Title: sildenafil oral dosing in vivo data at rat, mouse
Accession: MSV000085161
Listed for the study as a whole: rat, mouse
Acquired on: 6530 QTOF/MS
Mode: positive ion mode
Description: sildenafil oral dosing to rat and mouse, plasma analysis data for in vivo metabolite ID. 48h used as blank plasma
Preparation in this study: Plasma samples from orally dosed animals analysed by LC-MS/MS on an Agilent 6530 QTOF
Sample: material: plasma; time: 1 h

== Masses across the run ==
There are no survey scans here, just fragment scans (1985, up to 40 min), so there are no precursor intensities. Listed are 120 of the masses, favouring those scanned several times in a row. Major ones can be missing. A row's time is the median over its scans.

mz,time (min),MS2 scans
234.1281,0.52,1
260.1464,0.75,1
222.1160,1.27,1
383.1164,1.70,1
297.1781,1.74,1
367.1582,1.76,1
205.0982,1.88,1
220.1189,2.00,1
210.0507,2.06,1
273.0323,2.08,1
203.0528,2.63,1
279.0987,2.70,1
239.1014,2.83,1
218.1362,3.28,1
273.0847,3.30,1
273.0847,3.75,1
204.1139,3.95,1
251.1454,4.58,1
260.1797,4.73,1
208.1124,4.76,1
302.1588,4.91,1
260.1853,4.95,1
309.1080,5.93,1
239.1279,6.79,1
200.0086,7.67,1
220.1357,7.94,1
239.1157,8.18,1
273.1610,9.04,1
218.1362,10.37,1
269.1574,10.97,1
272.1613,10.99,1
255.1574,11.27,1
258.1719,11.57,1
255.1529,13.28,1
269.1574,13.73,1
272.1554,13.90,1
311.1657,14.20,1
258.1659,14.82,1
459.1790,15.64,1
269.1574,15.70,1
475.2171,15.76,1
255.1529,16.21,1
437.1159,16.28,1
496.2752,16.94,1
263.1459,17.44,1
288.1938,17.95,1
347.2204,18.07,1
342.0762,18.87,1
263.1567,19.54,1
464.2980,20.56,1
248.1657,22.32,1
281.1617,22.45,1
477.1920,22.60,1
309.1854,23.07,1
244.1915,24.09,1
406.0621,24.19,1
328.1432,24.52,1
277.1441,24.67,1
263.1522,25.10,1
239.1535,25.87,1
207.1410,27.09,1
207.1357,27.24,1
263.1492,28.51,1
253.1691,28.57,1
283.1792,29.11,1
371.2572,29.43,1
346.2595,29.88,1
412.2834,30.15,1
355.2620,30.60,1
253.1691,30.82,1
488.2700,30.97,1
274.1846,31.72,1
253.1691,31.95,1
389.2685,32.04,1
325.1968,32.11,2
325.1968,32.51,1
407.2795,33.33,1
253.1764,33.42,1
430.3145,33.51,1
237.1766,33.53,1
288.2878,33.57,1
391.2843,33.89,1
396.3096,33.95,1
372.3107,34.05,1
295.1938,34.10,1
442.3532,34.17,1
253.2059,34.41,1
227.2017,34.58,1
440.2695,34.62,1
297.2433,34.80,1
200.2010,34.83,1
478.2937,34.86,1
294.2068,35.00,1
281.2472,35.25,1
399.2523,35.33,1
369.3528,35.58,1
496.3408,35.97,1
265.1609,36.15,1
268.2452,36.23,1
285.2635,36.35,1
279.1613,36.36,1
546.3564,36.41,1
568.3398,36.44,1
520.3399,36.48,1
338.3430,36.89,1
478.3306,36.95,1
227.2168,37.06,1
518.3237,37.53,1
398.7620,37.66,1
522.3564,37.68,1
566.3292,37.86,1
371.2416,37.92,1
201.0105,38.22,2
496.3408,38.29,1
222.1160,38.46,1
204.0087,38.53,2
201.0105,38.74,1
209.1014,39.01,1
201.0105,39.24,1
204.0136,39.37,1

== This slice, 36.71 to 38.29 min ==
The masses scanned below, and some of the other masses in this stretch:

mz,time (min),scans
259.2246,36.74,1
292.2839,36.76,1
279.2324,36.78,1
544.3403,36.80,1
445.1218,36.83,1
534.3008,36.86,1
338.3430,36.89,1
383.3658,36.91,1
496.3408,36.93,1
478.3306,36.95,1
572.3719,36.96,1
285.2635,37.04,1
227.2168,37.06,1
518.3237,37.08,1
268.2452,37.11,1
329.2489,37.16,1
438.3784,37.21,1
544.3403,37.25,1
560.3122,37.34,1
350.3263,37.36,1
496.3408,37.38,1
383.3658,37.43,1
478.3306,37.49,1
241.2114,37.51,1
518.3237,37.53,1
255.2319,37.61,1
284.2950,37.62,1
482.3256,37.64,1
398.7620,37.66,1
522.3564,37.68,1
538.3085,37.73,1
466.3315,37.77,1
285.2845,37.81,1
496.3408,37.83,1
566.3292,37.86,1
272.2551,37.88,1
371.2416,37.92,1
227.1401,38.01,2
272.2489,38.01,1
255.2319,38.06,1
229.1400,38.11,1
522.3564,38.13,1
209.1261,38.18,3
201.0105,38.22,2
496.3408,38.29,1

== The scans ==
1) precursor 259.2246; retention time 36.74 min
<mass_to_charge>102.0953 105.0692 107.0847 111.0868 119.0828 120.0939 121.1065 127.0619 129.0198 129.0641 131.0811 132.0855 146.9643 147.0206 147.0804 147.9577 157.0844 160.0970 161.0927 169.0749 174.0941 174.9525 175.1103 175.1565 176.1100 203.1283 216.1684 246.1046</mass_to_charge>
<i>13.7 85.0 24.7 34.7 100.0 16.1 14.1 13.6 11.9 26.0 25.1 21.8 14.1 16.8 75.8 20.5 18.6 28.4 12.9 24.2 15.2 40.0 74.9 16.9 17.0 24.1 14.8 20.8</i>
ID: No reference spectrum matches. Formula: undetermined.

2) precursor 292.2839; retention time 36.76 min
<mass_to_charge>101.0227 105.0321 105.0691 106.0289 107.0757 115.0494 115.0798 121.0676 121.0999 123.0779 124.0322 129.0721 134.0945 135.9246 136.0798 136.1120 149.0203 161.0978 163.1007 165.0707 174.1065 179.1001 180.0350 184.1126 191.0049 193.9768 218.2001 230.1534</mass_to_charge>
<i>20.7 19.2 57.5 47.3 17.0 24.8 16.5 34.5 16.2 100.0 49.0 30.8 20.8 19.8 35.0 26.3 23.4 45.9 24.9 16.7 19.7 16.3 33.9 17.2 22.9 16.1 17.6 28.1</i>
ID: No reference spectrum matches. Formula: undetermined.

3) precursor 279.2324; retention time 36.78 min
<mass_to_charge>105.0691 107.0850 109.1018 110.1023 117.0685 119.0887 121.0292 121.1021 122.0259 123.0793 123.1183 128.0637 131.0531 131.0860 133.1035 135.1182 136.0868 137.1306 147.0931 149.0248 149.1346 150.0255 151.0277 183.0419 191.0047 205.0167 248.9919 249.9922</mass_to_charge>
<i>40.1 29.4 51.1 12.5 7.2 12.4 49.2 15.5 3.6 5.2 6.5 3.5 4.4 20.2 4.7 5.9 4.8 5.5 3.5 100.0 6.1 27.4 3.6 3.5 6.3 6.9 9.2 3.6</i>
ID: Ion formula probably C18H31O2+.

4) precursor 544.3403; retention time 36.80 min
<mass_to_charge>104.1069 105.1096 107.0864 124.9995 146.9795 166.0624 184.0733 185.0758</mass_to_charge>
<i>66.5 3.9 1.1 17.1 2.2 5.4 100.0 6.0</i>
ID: Likely the lipid LPC 20:4 (C28H50NO7P, [M+H]+). Estimated probability 0.90.
Fragment ions: 104.1069 = C5H14NO+; 124.9995 = C2H6O4P+; 166.0624 = C5H13NO3P+; 184.0733 = C5H15NO4P+

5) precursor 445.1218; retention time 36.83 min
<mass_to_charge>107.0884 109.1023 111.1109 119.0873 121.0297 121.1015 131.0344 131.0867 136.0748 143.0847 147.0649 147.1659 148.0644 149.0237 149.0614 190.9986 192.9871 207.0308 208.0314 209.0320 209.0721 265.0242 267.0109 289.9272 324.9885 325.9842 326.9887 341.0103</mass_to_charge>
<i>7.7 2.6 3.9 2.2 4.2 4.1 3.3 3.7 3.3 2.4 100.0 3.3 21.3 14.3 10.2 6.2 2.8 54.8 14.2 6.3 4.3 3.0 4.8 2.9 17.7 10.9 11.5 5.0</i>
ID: Likely siloxane background ion. Estimated probability 0.95.

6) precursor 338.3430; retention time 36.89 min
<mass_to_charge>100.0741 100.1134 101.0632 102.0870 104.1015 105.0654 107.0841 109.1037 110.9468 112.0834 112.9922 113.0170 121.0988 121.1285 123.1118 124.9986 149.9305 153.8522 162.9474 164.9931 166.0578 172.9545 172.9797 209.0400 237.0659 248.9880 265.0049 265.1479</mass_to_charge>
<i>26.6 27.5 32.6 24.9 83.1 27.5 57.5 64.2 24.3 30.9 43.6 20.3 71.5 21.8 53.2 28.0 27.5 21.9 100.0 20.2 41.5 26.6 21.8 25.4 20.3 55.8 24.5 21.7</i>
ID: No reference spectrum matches. Formula: undetermined. Low-mass fragments fit 105.0654 C3H9N2O2+.

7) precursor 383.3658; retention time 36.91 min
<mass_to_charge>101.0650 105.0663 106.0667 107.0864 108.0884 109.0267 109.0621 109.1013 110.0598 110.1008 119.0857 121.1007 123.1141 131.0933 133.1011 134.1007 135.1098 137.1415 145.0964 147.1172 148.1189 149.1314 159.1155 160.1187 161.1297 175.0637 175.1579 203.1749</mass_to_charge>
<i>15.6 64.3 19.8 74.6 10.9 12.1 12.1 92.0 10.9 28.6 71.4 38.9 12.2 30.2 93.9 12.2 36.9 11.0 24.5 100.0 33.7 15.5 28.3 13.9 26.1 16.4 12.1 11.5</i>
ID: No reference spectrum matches. Formula: undetermined. Low-mass fragments fit 147.1172 C11H15+, 133.1011 C10H13+, 119.0857 C9H11+, 110.0598 C6H8NO+, 109.1013 C8H13+, 105.0663 C3H9N2O2+.

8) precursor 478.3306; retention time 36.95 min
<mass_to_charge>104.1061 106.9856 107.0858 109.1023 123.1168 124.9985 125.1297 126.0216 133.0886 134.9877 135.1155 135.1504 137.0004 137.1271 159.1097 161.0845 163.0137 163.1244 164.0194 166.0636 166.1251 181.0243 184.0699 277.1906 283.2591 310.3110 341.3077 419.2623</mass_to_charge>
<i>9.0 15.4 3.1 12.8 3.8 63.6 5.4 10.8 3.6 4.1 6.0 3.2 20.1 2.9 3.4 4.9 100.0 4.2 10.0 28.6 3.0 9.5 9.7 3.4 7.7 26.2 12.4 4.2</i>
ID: Ion formula C24H49NO6P+; adduct and structure open. This ion alone may not settle the call.

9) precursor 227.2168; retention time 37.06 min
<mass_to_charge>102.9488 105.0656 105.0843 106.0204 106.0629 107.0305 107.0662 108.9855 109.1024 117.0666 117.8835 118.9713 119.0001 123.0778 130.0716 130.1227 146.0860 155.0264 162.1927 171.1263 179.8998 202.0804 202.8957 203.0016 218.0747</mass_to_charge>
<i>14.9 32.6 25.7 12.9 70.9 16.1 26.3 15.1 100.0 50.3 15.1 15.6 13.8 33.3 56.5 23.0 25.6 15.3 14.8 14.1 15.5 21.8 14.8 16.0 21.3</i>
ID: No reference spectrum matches. Formula: undetermined.

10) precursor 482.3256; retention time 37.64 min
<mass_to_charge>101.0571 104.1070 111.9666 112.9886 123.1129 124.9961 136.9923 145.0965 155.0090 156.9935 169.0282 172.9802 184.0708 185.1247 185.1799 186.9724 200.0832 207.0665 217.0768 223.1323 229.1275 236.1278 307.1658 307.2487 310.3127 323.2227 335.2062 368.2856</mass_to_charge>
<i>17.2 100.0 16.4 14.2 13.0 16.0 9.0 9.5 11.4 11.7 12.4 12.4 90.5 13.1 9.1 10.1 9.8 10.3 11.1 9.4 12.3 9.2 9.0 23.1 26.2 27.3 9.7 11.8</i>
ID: Ion formula probably C23H49NO7P+. The call may need more than this one scan.

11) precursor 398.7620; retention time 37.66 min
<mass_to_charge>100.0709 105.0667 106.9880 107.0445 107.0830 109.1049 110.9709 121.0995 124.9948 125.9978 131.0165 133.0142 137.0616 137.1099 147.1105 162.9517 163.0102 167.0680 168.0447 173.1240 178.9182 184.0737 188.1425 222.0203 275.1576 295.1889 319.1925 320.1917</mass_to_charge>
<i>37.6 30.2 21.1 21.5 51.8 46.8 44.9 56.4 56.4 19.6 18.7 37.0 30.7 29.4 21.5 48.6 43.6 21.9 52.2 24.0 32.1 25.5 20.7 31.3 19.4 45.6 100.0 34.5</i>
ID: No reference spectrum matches. Formula: undetermined.

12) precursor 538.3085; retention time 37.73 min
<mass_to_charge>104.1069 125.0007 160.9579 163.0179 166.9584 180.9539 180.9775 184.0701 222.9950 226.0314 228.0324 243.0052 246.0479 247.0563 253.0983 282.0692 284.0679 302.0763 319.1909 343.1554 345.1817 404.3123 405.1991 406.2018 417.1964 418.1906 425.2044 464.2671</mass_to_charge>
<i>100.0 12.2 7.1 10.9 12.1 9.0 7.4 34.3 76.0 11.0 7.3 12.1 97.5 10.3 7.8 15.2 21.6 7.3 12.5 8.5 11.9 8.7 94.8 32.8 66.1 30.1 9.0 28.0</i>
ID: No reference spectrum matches. Formula: undetermined. Low-mass fragments fit 104.1069 C5H14NO+. Possible markers: 104.1069 (choline).

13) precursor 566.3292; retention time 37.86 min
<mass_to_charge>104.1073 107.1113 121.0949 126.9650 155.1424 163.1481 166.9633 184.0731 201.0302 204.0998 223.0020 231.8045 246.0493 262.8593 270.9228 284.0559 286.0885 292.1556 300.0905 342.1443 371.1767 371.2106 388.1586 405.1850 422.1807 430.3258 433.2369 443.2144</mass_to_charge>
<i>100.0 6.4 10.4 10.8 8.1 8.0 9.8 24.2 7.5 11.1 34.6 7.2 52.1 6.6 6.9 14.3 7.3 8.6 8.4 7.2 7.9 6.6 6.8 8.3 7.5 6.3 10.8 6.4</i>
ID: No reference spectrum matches. Formula: undetermined. Low-mass fragments fit 163.1481 C12H19+, 104.1073 C5H14NO+. Possible markers: 104.1073 (choline).

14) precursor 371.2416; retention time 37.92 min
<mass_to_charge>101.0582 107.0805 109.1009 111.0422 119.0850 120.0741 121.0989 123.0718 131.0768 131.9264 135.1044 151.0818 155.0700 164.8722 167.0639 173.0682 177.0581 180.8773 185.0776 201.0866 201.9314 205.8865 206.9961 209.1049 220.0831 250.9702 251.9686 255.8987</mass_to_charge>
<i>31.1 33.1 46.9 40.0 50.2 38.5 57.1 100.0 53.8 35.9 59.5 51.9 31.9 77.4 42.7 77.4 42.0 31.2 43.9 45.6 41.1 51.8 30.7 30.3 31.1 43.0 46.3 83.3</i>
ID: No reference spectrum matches. Formula: undetermined. Low-mass fragments fit 155.0700 C8H11O3+, 109.1009 C8H13+.

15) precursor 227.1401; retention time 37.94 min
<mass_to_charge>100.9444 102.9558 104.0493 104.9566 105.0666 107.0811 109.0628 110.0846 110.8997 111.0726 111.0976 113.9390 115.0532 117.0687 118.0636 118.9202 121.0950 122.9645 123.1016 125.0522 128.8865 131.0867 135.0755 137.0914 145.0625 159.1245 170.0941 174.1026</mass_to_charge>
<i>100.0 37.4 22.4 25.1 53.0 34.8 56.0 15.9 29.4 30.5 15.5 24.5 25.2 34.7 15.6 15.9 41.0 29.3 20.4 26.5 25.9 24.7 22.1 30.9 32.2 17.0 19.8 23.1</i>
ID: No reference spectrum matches. Formula: undetermined. Low-mass fragments fit 174.1026 C10H12N3+, 107.0811 C3H11N2O2+.

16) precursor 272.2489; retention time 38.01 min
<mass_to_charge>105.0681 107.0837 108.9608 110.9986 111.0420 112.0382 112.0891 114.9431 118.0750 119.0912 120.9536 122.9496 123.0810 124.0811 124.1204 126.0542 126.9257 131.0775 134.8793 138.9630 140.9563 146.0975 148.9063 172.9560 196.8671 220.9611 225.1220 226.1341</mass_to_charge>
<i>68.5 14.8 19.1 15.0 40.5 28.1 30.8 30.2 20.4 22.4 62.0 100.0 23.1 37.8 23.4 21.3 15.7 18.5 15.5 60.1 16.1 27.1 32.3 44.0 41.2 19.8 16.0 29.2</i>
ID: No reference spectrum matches. Formula: undetermined.

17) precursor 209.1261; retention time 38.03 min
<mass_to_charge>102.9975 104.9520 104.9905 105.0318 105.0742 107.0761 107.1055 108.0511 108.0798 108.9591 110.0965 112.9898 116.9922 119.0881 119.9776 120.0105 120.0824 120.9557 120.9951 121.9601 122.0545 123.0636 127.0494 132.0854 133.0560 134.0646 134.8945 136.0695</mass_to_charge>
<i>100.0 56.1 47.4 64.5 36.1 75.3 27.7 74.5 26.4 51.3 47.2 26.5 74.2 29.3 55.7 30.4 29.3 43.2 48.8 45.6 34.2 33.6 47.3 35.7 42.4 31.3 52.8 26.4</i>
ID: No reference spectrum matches. Formula: undetermined. Low-mass fragments fit 110.0965 C7H12N+.

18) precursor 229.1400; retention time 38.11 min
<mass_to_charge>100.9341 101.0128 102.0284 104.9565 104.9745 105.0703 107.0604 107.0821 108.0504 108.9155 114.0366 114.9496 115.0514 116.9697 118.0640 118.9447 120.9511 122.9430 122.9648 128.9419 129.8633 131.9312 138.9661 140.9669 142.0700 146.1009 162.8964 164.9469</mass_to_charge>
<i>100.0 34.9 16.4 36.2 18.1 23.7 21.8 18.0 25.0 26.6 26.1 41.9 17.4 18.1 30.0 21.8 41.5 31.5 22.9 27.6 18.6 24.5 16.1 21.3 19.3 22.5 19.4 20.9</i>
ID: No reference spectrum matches. Formula: undetermined. Low-mass fragments fit 107.0821 C3H11N2O2+.

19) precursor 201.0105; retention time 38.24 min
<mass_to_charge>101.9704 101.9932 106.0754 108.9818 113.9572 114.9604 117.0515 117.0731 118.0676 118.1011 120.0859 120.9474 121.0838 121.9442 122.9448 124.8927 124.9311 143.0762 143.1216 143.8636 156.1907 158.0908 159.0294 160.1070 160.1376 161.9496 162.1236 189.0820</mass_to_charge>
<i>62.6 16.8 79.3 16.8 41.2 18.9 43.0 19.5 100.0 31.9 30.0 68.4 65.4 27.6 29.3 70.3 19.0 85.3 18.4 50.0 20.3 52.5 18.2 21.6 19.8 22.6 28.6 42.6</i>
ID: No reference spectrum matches. Formula: undetermined.

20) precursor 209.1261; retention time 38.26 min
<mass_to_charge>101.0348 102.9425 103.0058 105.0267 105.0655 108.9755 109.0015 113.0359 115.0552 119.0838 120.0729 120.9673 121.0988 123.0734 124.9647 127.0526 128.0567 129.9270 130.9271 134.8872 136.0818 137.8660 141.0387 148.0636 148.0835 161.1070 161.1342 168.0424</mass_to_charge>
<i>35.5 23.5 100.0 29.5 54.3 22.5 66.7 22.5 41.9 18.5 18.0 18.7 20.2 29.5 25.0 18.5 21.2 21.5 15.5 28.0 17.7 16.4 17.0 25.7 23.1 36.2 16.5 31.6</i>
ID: The ion at 105.0655 would be the monomer if this is a proton-bound dimer. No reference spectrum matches. Formula: undetermined. Low-mass fragments fit 105.0655 C3H9N2O2+, 101.0348 C3H5N2O2+.

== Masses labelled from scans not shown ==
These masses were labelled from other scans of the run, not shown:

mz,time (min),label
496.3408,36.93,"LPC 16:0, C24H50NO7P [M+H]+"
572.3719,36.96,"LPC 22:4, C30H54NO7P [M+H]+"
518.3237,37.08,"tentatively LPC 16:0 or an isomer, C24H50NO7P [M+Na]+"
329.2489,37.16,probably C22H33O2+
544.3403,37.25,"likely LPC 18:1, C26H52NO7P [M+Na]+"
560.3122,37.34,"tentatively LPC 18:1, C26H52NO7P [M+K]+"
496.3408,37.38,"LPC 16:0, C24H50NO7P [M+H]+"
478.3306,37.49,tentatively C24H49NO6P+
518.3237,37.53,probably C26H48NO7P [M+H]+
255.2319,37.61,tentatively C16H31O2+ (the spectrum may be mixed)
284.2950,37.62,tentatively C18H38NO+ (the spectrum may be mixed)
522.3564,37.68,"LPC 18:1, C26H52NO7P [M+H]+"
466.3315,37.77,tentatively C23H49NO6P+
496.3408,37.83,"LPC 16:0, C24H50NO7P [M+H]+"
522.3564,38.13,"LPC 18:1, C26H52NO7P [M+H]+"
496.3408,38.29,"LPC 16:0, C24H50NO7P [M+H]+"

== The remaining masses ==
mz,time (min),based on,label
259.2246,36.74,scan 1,no label
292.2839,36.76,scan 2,no label
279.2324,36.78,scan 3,tentatively C18H31O2+
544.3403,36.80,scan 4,"likely LPC 20:4, C28H50NO7P [M+H]+"
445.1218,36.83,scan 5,probably a siloxane background ion
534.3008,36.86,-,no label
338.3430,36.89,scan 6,no label
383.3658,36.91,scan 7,no label
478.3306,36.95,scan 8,probably C24H49NO6P+
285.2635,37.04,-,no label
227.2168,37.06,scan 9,no label
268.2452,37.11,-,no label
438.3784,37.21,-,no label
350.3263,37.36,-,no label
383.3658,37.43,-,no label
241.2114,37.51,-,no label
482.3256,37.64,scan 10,tentatively C23H49NO7P+
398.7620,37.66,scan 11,no label
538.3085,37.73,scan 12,no label
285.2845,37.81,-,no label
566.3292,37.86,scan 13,no label
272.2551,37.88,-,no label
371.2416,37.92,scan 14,no label
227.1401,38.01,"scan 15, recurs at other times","no label (perhaps background, or a peak's tail)"
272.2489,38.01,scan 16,no label
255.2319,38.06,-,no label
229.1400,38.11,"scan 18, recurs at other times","no label (perhaps background, or a peak's tail)"
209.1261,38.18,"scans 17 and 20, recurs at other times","no label (perhaps background, or a peak's tail)"
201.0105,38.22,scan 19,no label